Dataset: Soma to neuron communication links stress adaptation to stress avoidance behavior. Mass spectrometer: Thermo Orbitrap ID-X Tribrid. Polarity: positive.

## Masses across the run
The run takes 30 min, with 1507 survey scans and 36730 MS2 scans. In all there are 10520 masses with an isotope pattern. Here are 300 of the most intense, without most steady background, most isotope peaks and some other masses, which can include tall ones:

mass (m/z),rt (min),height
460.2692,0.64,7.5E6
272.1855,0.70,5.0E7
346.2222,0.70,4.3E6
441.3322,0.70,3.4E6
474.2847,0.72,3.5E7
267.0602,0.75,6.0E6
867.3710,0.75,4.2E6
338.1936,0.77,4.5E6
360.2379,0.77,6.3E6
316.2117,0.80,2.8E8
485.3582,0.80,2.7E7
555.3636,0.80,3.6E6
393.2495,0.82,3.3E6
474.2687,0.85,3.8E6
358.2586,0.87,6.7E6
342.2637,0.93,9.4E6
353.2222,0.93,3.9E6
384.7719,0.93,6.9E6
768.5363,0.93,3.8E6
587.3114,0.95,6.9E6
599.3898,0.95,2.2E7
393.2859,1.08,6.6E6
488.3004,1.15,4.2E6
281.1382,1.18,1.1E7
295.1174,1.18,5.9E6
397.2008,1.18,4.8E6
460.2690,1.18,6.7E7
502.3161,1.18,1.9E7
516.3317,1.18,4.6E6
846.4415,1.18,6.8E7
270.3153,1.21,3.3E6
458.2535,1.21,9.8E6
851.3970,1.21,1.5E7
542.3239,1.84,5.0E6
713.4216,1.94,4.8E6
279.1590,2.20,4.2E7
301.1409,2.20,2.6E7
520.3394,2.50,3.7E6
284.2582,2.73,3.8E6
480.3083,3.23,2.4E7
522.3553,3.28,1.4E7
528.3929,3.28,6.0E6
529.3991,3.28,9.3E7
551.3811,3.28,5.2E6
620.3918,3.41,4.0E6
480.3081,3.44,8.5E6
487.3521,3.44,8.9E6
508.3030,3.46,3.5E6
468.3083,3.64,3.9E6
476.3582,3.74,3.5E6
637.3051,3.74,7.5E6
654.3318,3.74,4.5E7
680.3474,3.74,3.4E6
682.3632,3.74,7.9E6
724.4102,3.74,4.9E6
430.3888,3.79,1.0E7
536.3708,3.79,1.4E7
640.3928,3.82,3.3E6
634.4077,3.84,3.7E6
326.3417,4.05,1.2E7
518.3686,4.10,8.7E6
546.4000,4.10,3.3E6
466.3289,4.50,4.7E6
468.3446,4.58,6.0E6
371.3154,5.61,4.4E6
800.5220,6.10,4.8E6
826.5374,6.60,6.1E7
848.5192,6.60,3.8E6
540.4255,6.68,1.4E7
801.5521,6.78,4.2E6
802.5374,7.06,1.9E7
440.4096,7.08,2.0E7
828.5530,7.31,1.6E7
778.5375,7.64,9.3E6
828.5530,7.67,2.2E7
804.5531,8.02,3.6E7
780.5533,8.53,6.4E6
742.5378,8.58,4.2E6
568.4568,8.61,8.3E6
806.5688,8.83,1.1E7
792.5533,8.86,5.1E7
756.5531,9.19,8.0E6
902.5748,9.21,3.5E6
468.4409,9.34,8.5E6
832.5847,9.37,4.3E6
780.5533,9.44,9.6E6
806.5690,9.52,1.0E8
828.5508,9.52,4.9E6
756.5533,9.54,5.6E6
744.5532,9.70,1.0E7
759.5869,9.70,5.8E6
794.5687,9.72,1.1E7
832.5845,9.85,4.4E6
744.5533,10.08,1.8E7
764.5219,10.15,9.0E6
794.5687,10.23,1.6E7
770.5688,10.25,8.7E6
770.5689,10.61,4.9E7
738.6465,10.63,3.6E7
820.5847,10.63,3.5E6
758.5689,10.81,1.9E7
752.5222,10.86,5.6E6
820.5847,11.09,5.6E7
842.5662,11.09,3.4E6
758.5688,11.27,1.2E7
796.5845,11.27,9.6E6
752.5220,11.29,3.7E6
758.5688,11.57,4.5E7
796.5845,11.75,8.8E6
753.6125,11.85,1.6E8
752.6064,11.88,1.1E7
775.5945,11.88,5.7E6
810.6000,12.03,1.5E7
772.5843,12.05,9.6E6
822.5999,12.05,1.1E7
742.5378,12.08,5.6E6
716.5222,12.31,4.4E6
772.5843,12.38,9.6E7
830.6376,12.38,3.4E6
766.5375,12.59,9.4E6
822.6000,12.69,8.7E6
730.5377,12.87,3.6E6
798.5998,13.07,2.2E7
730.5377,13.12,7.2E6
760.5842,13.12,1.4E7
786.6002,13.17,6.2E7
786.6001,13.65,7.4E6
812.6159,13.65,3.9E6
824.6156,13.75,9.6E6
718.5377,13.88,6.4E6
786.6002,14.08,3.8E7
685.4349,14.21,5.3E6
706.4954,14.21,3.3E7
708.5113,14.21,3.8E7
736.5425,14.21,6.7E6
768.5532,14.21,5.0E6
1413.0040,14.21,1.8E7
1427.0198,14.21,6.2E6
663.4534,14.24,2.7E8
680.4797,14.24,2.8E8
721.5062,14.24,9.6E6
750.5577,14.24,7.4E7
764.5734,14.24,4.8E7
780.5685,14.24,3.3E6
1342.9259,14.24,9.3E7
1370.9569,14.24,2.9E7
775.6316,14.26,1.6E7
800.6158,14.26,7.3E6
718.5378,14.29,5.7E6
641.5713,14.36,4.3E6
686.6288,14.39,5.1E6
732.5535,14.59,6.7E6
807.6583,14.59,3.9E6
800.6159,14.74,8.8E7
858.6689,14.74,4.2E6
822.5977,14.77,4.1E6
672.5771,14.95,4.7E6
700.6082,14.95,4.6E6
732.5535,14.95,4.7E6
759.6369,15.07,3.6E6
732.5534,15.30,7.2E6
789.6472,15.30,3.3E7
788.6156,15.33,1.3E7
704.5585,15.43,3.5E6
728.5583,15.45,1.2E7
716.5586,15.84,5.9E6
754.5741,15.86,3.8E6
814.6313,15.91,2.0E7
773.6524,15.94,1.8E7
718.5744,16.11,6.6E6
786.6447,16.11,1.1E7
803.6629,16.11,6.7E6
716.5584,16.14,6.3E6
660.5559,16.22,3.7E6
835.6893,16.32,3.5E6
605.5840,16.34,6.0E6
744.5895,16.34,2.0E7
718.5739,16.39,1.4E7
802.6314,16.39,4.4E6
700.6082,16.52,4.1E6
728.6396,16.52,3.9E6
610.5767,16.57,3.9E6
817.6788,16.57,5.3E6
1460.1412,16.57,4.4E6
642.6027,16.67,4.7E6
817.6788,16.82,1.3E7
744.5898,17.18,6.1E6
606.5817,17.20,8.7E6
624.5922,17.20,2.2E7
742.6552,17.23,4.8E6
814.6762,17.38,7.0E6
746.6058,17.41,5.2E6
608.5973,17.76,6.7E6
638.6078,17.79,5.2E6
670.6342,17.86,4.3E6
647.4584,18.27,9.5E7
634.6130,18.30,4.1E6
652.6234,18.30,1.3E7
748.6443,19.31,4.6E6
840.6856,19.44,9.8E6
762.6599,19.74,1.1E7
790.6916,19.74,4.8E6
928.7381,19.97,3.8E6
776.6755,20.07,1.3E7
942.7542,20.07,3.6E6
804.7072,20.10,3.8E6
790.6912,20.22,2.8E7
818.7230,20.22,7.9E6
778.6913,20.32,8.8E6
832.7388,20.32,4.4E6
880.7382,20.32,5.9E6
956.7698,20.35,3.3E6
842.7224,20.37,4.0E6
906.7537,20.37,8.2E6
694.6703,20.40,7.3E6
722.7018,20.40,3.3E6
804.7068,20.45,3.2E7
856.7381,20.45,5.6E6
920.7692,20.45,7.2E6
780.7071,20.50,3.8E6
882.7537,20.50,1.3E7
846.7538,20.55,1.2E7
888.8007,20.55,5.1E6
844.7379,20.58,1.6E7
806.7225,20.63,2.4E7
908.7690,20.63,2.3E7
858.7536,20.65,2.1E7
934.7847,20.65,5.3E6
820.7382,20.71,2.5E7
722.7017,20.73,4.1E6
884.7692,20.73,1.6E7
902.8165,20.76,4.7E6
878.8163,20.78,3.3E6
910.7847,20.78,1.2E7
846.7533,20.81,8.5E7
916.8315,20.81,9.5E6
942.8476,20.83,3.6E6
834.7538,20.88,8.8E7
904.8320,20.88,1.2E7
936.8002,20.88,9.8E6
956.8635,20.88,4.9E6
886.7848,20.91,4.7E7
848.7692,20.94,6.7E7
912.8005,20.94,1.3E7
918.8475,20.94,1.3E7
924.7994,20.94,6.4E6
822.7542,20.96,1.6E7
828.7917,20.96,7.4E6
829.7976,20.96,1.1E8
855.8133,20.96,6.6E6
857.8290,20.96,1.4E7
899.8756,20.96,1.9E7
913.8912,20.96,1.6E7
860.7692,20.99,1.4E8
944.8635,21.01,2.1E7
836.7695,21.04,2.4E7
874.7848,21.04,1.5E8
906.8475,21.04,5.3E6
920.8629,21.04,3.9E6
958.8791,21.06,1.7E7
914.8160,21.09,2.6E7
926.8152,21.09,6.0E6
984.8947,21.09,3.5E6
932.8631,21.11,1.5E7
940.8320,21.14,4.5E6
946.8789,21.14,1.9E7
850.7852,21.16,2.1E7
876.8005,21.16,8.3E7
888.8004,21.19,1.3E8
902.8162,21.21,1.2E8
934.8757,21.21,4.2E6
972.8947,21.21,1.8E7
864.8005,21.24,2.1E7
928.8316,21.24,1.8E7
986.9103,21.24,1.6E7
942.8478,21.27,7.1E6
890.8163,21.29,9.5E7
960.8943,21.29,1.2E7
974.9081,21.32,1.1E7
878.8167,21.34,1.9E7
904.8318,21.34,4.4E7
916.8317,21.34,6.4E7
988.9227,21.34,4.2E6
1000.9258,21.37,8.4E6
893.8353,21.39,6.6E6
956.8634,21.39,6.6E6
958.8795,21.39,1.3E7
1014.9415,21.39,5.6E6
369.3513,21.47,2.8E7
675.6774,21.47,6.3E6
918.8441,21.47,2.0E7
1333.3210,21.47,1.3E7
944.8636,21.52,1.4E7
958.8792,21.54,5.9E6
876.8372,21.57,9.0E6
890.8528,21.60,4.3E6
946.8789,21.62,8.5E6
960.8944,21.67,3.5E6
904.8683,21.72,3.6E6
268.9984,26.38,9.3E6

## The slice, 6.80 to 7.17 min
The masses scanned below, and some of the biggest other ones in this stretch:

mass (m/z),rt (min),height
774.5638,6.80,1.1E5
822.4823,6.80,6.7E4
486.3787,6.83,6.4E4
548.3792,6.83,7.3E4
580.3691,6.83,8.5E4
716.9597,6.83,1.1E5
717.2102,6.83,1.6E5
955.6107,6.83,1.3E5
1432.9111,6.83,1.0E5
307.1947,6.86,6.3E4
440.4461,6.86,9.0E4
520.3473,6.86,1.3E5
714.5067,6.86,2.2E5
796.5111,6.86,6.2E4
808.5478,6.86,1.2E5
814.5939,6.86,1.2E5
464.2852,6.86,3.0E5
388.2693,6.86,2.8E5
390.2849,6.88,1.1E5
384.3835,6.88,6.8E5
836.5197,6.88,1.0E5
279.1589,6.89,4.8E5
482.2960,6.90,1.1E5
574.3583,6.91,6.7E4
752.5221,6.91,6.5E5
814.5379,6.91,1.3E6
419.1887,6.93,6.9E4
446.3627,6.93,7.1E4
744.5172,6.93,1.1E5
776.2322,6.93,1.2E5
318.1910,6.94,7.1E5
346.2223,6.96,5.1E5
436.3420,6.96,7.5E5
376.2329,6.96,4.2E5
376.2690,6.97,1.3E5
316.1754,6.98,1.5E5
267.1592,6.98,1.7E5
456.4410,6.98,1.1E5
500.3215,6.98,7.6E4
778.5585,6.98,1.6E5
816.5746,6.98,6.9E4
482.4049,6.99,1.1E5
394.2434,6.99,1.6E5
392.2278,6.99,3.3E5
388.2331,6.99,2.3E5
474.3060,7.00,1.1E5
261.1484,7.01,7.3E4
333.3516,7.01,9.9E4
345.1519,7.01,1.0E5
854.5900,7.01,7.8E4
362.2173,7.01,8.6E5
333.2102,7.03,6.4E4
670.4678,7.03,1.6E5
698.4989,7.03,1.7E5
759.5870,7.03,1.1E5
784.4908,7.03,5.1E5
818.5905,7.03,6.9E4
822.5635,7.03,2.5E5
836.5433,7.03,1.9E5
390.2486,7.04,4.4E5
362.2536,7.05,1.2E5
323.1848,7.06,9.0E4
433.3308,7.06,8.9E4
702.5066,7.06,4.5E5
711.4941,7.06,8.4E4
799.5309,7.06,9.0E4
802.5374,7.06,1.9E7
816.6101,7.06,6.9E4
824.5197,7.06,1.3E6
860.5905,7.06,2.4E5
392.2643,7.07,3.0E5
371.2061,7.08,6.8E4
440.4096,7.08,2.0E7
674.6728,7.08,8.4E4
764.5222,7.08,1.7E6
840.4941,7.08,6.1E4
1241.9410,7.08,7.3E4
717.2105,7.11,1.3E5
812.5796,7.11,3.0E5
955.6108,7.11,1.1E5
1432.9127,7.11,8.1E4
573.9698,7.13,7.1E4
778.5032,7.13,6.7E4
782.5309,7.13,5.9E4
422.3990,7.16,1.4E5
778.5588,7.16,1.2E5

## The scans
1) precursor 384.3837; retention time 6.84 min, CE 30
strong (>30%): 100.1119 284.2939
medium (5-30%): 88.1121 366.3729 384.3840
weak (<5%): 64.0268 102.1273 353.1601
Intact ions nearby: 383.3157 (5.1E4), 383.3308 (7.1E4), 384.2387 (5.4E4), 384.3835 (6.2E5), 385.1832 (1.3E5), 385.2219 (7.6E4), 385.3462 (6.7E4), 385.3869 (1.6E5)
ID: Ion C24H50NO2+, likely [M+H]+ of C24H49NO2; structure open. Likely class: Fatty Acyls.
Assigned peaks:
- 384.3840 C24H50NO2+ precursor
- 366.3729 C24H48NO+ loss of H2O
- 284.2939 C18H38NO+
- 102.1273 C6H16N+
- 100.1119 C6H14N+
- 88.1121 C5H14N+

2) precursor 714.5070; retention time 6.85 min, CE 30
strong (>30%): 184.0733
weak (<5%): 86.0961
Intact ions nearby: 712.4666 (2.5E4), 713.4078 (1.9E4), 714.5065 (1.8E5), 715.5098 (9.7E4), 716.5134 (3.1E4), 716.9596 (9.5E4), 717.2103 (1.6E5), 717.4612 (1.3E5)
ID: Composition C39H73NO8P+; not identified further. Likely class: Glycerophospholipids.
Assigned peaks:
- 184.0733 C5H15NO4P+
- 86.0961 C5H12N+

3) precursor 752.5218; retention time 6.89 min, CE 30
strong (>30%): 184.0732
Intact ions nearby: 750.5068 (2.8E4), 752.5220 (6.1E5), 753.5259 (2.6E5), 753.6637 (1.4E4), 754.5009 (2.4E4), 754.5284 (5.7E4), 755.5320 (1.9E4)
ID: Lipid PC 34:5 (C42H74NO8P, [M+H]+); chains and positions are not fixed.
Assigned peaks:
- 184.0732 C5H15NO4P+

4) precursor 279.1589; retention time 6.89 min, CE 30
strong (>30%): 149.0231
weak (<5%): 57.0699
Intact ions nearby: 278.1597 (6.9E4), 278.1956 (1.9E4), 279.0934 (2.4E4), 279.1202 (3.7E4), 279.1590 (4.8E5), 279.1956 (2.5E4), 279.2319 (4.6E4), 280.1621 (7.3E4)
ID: Composition C16H23O4+; not identified further.
Assigned peaks:
- 149.0231 C8H5O3+
- 57.0699 C4H9+
Ranked candidates for C16H22O4 [M+H]+:
- Dibutyl phthalate, CCCCOC(=O)c1ccccc1C(=O)OCCCC, p=0.32
- Diisobutyl phthalate, CC(C)COC(=O)c1ccccc1C(=O)OCC(C)C, p=0.10
- Octyl hydrogen phthalate, CCCCCCCCOC(=O)c1ccccc1C(=O)O, p=0.07
- 2-(2-methylheptoxycarbonyl)benzoic acid, CCCCCC(C)COC(=O)c1ccccc1C(=O)O, p=0.03
- other, p=0.48

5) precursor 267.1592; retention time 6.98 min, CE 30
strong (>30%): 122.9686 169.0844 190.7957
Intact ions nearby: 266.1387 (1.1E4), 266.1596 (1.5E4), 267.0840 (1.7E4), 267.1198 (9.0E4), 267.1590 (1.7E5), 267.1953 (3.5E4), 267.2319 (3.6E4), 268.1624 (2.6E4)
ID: Composition C15H23O4+; not identified further. This scan alone may not settle the call. The spectrum may be mixed.

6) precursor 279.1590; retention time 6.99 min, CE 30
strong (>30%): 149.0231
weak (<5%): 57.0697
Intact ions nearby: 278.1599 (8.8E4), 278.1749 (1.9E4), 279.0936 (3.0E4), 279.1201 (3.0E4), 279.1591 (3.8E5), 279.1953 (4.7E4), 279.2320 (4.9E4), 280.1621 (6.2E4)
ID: Composition C16H23O4+; not identified further. Likely class: Benzene and substituted derivatives. This scan alone may not settle the call.
Assigned peaks:
- 149.0231 C8H5O3+
Ranked candidates for C16H22O4 [M+H]+:
- Dibutyl phthalate, CCCCOC(=O)c1ccccc1C(=O)OCCCC, p=0.23
- Diisobutyl phthalate, CC(C)COC(=O)c1ccccc1C(=O)OCC(C)C, p=0.05
- other, p=0.72

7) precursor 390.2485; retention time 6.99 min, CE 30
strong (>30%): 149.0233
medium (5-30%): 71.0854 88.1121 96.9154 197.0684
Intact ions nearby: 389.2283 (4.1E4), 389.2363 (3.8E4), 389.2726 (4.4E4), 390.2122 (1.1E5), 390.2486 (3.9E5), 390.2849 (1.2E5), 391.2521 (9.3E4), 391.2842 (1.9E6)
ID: Small ions: 88.1121 C5H14N+, 71.0854 C5H11+.

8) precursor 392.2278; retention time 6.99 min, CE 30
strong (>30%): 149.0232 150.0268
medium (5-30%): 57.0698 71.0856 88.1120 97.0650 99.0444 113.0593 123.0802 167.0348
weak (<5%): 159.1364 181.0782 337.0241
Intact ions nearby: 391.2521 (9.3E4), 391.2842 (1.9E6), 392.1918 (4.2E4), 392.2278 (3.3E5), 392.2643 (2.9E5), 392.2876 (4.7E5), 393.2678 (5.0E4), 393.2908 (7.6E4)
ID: Ion formula probably C18H34NO8+. The call may need more than this one scan. The spectrum may be mixed.
Assigned peaks:
- 149.0232 C8H5O3+
- 123.0802 C8H11O+
- 113.0593 C6H9O2+
- 99.0444 C5H7O2+
- 97.0650 C6H9O+
- 71.0856 C5H11+
- 57.0698 C4H9+

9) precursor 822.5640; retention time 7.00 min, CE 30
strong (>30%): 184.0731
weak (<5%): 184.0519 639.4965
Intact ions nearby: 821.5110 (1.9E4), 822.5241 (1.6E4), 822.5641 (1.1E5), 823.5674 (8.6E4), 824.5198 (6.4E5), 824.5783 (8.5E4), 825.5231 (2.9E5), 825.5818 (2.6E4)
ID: Ion C46H81NO9P+, likely [M+H]+ of C46H80NO9P; structure open.
Assigned peaks:
- 184.0731 C5H15NO4P+

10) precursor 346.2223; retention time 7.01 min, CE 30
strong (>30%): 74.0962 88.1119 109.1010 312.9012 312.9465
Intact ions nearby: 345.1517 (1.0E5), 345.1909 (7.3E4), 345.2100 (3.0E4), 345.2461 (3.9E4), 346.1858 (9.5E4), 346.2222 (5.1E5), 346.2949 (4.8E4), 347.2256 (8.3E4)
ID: Ion formula probably C17H32NO6+. This scan alone may not settle the call.
Assigned peaks:
- 109.1010 C8H13+
- 88.1119 C5H14N+
- 74.0962 C4H12N+

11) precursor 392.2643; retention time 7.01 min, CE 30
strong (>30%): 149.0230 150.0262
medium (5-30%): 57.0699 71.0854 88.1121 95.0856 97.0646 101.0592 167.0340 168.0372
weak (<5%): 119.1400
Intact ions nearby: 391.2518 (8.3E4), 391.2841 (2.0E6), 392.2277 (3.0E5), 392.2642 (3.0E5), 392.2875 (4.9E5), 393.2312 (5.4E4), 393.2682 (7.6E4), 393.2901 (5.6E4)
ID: Ion formula probably C19H38NO7+. Another ion of the same compound would help confirm this. The spectrum may be mixed.
Assigned peaks:
- 167.0340 C8H7O4+
- 149.0230 C8H5O3+
- 101.0592 C5H9O2+
- 97.0646 C6H9O+
- 95.0856 C7H11+
- 88.1121 C5H14N+
- 71.0854 C5H11+
- 57.0699 C4H9+

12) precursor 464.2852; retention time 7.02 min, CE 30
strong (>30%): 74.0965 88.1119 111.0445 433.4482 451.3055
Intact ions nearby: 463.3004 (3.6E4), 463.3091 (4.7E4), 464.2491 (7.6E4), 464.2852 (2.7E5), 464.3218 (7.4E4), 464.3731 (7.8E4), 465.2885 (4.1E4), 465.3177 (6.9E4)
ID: Ion formula probably C22H42NO9+. Another ion of the same compound would help confirm this.
Assigned peaks:
- 111.0445 C6H7O2+
- 88.1119 C5H14N+
- 74.0965 C4H12N+

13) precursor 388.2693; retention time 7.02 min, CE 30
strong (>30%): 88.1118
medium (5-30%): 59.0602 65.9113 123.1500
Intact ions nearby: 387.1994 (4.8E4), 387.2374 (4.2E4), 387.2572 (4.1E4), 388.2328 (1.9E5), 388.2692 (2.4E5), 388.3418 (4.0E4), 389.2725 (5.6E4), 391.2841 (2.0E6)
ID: Ion formula probably C20H38NO6+. This scan alone may not settle the call. The spectrum may be mixed.
Assigned peaks:
- 88.1118 C5H14N+

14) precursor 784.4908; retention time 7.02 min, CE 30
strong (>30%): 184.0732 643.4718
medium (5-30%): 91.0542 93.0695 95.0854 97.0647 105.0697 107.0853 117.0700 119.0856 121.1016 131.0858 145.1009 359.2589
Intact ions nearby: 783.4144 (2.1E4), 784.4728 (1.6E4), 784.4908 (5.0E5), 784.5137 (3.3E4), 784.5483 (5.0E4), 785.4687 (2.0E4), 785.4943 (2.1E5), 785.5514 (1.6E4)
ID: Composition C45H71NO8P+; not identified further.
Assigned peaks:
- 643.4718 C43H63O4+
- 184.0732 C5H15NO4P+
- 145.1009 C11H13+
- 131.0858 C10H11+
- 121.1016 C9H13+
- 119.0856 C9H11+
- 117.0700 C9H9+
- 107.0853 C8H11+
- 105.0697 C8H9+
- 97.0647 C6H9O+
- 95.0854 C7H11+
- 93.0695 C7H9+
- 91.0542 C7H7+

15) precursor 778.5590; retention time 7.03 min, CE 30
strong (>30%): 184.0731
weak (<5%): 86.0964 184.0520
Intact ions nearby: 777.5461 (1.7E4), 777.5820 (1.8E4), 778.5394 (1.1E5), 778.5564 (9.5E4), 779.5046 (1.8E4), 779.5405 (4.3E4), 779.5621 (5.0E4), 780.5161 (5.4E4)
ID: Ion formula probably C41H81NO10P+. The spectrum may be mixed.
Assigned peaks:
- 184.0731 C5H15NO4P+
- 86.0964 C5H12N+

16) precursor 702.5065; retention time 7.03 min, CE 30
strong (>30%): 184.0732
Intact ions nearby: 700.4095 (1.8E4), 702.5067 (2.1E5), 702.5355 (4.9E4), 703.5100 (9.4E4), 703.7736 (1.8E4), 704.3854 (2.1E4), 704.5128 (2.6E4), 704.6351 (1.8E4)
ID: [M+H]+ of PC 30:2, C38H72NO8P (rule-based lipid annotation).
Assigned peaks:
- 184.0732 C5H15NO4P+

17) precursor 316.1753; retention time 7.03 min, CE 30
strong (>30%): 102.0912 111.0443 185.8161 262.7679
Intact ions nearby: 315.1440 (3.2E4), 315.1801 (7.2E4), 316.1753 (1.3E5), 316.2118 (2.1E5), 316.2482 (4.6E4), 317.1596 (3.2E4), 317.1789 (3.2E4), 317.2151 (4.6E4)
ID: Ion formula probably C15H26NO6+. The spectrum may be mixed.
Assigned peaks:
- 111.0443 C6H7O2+
- 102.0912 C5H12NO+

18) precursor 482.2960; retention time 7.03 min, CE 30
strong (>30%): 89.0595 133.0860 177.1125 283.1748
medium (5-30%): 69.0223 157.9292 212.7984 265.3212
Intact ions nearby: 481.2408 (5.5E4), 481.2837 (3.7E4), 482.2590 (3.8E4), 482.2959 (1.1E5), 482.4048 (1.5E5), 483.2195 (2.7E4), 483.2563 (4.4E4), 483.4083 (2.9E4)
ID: Composition C22H44NO10+; not identified further.
Assigned peaks:
- 283.1748 C12H27O7+
- 177.1125 C8H17O4+
- 133.0860 C6H13O3+
- 89.0595 C4H9O2+

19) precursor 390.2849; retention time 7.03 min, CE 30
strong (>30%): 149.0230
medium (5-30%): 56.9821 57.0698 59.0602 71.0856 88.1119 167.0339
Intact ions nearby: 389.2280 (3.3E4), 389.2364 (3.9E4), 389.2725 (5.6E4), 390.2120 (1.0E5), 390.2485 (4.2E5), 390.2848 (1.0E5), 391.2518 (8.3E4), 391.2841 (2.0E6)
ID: Ion formula probably C20H40NO6+. Another ion of the same compound would help confirm this. The spectrum may be mixed.
Assigned peaks:
- 167.0339 C8H7O4+
- 149.0230 C8H5O3+
- 88.1119 C5H14N+
- 71.0856 C5H11+
- 57.0698 C4H9+

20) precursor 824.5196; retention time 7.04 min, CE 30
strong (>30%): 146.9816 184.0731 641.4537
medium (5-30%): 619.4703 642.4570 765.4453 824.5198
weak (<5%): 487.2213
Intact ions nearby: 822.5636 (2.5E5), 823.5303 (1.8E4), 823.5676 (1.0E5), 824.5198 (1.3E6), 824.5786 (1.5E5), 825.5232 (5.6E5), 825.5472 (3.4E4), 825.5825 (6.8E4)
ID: Ion C46H76NNaO8P+, likely [M+Na]+ of C46H76NO8P; structure open. Likely class: Glycerophospholipids.
Assigned peaks:
- 824.5198 C46H76NNaO8P+ precursor
- 765.4453 C43H67NaO8P+ loss of C3H9N
- 146.9816 C2H5NaO4P+

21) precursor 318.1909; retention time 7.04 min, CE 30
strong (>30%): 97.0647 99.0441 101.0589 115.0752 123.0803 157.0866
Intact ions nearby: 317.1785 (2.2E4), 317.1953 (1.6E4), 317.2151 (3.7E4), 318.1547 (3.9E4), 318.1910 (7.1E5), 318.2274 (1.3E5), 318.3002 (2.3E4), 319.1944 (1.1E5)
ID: Ion C15H28NO6+, likely [M+NH4]+ of C15H24O6; structure open.
Assigned peaks:
- 157.0866 C8H13O3+
- 123.0803 C8H11O+
- 115.0752 C6H11O2+
- 101.0589 C5H9O2+
- 99.0441 C5H7O2+
- 97.0647 C6H9O+

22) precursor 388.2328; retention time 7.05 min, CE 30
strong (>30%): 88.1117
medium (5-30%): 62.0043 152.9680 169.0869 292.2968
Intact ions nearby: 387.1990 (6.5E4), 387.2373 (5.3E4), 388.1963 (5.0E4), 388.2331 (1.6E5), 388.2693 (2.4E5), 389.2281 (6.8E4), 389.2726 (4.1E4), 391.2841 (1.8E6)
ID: Ion formula probably C19H34NO7+. This scan alone may not settle the call. The spectrum may be mixed.
Assigned peaks:
- 88.1117 C5H14N+

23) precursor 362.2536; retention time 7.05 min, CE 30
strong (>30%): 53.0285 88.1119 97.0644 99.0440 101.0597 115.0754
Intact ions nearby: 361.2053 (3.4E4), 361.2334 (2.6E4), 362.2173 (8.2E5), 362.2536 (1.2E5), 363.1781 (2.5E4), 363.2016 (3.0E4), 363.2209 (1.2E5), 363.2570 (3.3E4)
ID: Ion formula probably C18H36NO6+. This scan alone may not settle the call. The spectrum may be mixed.
Assigned peaks:
- 115.0754 C6H11O2+
- 101.0597 C5H9O2+
- 99.0440 C5H7O2+
- 97.0644 C6H9O+
- 88.1119 C5H14N+

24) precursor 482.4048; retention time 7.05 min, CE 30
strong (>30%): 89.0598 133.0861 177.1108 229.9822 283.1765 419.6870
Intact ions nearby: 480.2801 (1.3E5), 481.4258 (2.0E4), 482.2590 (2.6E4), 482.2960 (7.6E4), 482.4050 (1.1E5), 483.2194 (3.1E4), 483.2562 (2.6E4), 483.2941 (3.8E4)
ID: Ion C25H56NO7+, likely [M+NH4]+ of C25H52O7; structure open. This scan alone may not settle the call.

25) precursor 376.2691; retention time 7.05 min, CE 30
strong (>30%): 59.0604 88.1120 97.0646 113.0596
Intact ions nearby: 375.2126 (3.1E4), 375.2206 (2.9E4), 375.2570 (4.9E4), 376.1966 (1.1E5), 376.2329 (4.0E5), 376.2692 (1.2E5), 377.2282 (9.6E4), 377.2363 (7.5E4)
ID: Ion formula probably C19H38NO6+. This scan alone may not settle the call. The spectrum may be mixed.
Assigned peaks:
- 113.0596 C6H9O2+
- 97.0646 C6H9O+
- 88.1120 C5H14N+

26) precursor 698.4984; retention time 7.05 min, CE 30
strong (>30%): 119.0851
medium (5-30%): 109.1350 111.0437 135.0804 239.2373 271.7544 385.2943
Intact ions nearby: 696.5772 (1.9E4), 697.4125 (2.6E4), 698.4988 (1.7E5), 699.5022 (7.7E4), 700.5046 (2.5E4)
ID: Candidate ion formulas, none certain: C42H68NO7+, score 0.76. Top candidate: [M+H]+ of C42H67NO7. Assuming C42H68NO7+: fragments: 385.2943 C22H41O5+, 239.2373 C16H31O+, 135.0804 C9H11O+, 119.0851 C9H11+, 111.0437 C6H7O2+.

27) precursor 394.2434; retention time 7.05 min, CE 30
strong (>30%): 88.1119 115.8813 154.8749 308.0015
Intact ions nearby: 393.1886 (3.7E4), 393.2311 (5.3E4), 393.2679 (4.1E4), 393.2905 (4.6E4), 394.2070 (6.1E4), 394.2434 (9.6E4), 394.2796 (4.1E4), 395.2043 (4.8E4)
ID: Ion formula probably C18H36NO8+. Another ion of the same compound would help confirm this. Some main peaks are unassigned, so the spectrum may be mixed. The spectrum may be mixed.

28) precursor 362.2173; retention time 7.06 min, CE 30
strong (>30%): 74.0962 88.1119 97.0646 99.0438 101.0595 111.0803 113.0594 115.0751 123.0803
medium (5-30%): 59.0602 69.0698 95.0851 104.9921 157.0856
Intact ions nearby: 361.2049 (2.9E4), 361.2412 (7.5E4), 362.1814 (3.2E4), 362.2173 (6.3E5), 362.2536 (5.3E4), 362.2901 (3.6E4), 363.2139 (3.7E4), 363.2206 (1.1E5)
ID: Ion formula probably C17H32NO7+.
Assigned peaks:
- 157.0856 C8H13O3+
- 123.0803 C8H11O+
- 115.0751 C6H11O2+
- 113.0594 C6H9O2+
- 111.0803 C7H11O+
- 101.0595 C5H9O2+
- 99.0438 C5H7O2+
- 97.0646 C6H9O+
- 95.0851 C7H11+
- 69.0698 C5H9+

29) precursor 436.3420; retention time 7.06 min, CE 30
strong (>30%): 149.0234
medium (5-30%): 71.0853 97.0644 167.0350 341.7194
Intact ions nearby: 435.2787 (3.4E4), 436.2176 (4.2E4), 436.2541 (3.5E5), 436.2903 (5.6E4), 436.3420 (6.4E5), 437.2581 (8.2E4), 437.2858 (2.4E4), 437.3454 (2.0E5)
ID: Ion C26H46NO4+, likely [M+NH4]+ of C26H42O4; structure open.
Assigned peaks:
- 149.0234 C8H5O3+
- 97.0644 C6H9O+
- 71.0853 C5H11+
Ranked candidates for C26H42O4 [M+NH4]+:
- Dinonyl phthalate, CCCCCCCCCOC(=O)c1ccccc1C(=O)OCCCCCCCCC, p=0.18
- 2-octadecoxycarbonylbenzoic acid, CCCCCCCCCCCCCCCCCCOC(=O)c1ccccc1C(=O)O, p=0.07
- Octyl decyl phthalate, CCCCCCCCCCOC(=O)c1ccccc1C(=O)OCCCCCCCC, p=0.07
- other, p=0.68

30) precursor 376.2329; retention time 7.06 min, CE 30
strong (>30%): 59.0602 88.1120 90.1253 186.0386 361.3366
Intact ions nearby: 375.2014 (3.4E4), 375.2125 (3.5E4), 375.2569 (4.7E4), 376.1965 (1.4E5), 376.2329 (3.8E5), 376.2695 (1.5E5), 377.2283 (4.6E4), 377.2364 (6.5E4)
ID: Ion formula probably C18H34NO7+. This scan alone may not settle the call.
Assigned peaks:
- 186.0386 C7H8NO5+
- 88.1120 C5H14N+

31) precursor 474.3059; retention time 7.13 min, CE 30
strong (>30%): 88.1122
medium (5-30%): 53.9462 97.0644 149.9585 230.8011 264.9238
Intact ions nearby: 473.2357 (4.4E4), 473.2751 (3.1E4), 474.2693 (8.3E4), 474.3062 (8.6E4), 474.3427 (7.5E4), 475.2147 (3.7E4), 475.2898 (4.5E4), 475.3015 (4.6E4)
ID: Small ions: 97.0644 C6H9O+, 88.1122 C5H14N+. The spectrum may be mixed.

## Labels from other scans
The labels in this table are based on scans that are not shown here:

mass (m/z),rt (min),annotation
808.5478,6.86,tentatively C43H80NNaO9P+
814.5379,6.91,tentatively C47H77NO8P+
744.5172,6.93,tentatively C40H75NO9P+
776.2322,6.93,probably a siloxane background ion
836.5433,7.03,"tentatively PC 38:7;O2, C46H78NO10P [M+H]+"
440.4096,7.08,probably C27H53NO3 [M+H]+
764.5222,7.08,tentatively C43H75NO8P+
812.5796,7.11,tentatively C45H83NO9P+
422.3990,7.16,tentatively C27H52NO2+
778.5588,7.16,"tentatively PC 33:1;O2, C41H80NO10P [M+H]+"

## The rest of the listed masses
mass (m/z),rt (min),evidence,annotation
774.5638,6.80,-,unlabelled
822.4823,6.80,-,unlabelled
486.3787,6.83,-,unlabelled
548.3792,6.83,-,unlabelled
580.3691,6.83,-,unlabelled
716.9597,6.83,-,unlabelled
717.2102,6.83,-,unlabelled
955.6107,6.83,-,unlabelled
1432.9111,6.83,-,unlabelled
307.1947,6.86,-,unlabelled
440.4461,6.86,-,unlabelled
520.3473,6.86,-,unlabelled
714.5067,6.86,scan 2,C39H73NO8P+
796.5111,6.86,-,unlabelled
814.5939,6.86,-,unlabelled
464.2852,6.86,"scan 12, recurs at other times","tentatively C22H42NO9+ (perhaps background, or a peak's tail)"
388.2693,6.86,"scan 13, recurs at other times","tentatively C20H38NO6+ (the spectrum may be mixed) (perhaps background, or a peak's tail)"
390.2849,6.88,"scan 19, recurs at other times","tentatively C20H40NO6+ (the spectrum may be mixed) (perhaps background, or a peak's tail)"
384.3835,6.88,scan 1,probably C24H49NO2 [M+H]+
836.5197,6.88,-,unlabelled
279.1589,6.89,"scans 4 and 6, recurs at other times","C16H23O4+ (perhaps background, or a peak's tail)"
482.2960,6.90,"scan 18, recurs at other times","C22H44NO10+ (perhaps background, or a peak's tail)"
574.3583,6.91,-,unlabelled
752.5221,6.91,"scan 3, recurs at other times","PC 34:5, C42H74NO8P [M+H]+ (perhaps background, or a peak's tail)"
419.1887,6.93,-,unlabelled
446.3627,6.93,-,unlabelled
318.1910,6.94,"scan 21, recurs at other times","probably C15H24O6 [M+NH4]+ (perhaps background, or a peak's tail)"
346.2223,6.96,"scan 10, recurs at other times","tentatively C17H32NO6+ (perhaps background, or a peak's tail)"
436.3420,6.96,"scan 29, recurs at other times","probably C26H42O4 [M+NH4]+ (perhaps background, or a peak's tail)"
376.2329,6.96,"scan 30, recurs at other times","tentatively C18H34NO7+ (perhaps background, or a peak's tail)"
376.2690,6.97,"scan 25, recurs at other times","tentatively C19H38NO6+ (the spectrum may be mixed) (perhaps background, or a peak's tail)"
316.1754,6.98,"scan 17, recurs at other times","tentatively C15H26NO6+ (the spectrum may be mixed) (perhaps background, or a peak's tail)"
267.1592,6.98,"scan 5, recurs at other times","probably C15H23O4+ (the spectrum may be mixed) (perhaps background, or a peak's tail)"
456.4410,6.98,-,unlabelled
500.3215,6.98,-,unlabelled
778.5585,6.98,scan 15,tentatively C41H81NO10P+ (the spectrum may be mixed)
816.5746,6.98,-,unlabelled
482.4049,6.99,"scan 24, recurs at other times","probably C25H52O7 [M+NH4]+ (perhaps background, or a peak's tail)"
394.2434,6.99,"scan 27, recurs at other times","tentatively C18H36NO8+ (the spectrum may be mixed) (perhaps background, or a peak's tail)"
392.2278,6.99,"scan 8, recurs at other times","tentatively C18H34NO8+ (the spectrum may be mixed) (perhaps background, or a peak's tail)"
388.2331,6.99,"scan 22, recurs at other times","tentatively C19H34NO7+ (the spectrum may be mixed) (perhaps background, or a peak's tail)"
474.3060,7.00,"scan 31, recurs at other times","unlabelled (perhaps background, or a peak's tail)"
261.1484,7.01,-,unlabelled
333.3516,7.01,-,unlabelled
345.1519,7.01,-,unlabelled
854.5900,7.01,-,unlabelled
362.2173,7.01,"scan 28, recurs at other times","tentatively C17H32NO7+ (perhaps background, or a peak's tail)"
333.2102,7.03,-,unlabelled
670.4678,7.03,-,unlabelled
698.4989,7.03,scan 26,unlabelled
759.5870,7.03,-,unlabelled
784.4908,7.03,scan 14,C45H71NO8P+
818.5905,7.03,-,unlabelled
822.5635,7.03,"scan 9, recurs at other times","probably C46H80NO9P [M+H]+ (perhaps background, or a peak's tail)"
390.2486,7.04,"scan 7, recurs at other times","unlabelled (perhaps background, or a peak's tail)"
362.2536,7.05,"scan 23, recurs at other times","tentatively C18H36NO6+ (the spectrum may be mixed) (perhaps background, or a peak's tail)"
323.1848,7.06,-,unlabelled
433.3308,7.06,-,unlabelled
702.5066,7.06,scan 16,"PC 30:2, C38H72NO8P [M+H]+"
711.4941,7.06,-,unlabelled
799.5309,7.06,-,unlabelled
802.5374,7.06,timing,probably [M+H]+ of the molecule that gives 824.5197 (C46H76NO8P)
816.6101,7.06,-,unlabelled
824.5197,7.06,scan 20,probably C46H76NO8P [M+Na]+
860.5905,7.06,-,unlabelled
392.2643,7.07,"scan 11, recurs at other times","tentatively C19H38NO7+ (the spectrum may be mixed) (perhaps background, or a peak's tail)"
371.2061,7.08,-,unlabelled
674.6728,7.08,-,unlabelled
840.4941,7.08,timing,probably [M+K]+ of the molecule that gives 824.5197 (C46H76NO8P)
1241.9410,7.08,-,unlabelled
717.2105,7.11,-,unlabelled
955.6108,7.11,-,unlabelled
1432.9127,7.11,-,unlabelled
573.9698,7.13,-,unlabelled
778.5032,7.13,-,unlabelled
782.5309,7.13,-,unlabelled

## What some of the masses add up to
- At 7.06 min, 3 masses probably come from one molecule, C46H76NO8P: 824.5197 [M+Na]+, 802.5374 [M+H]+ and 840.4941 [M+K]+.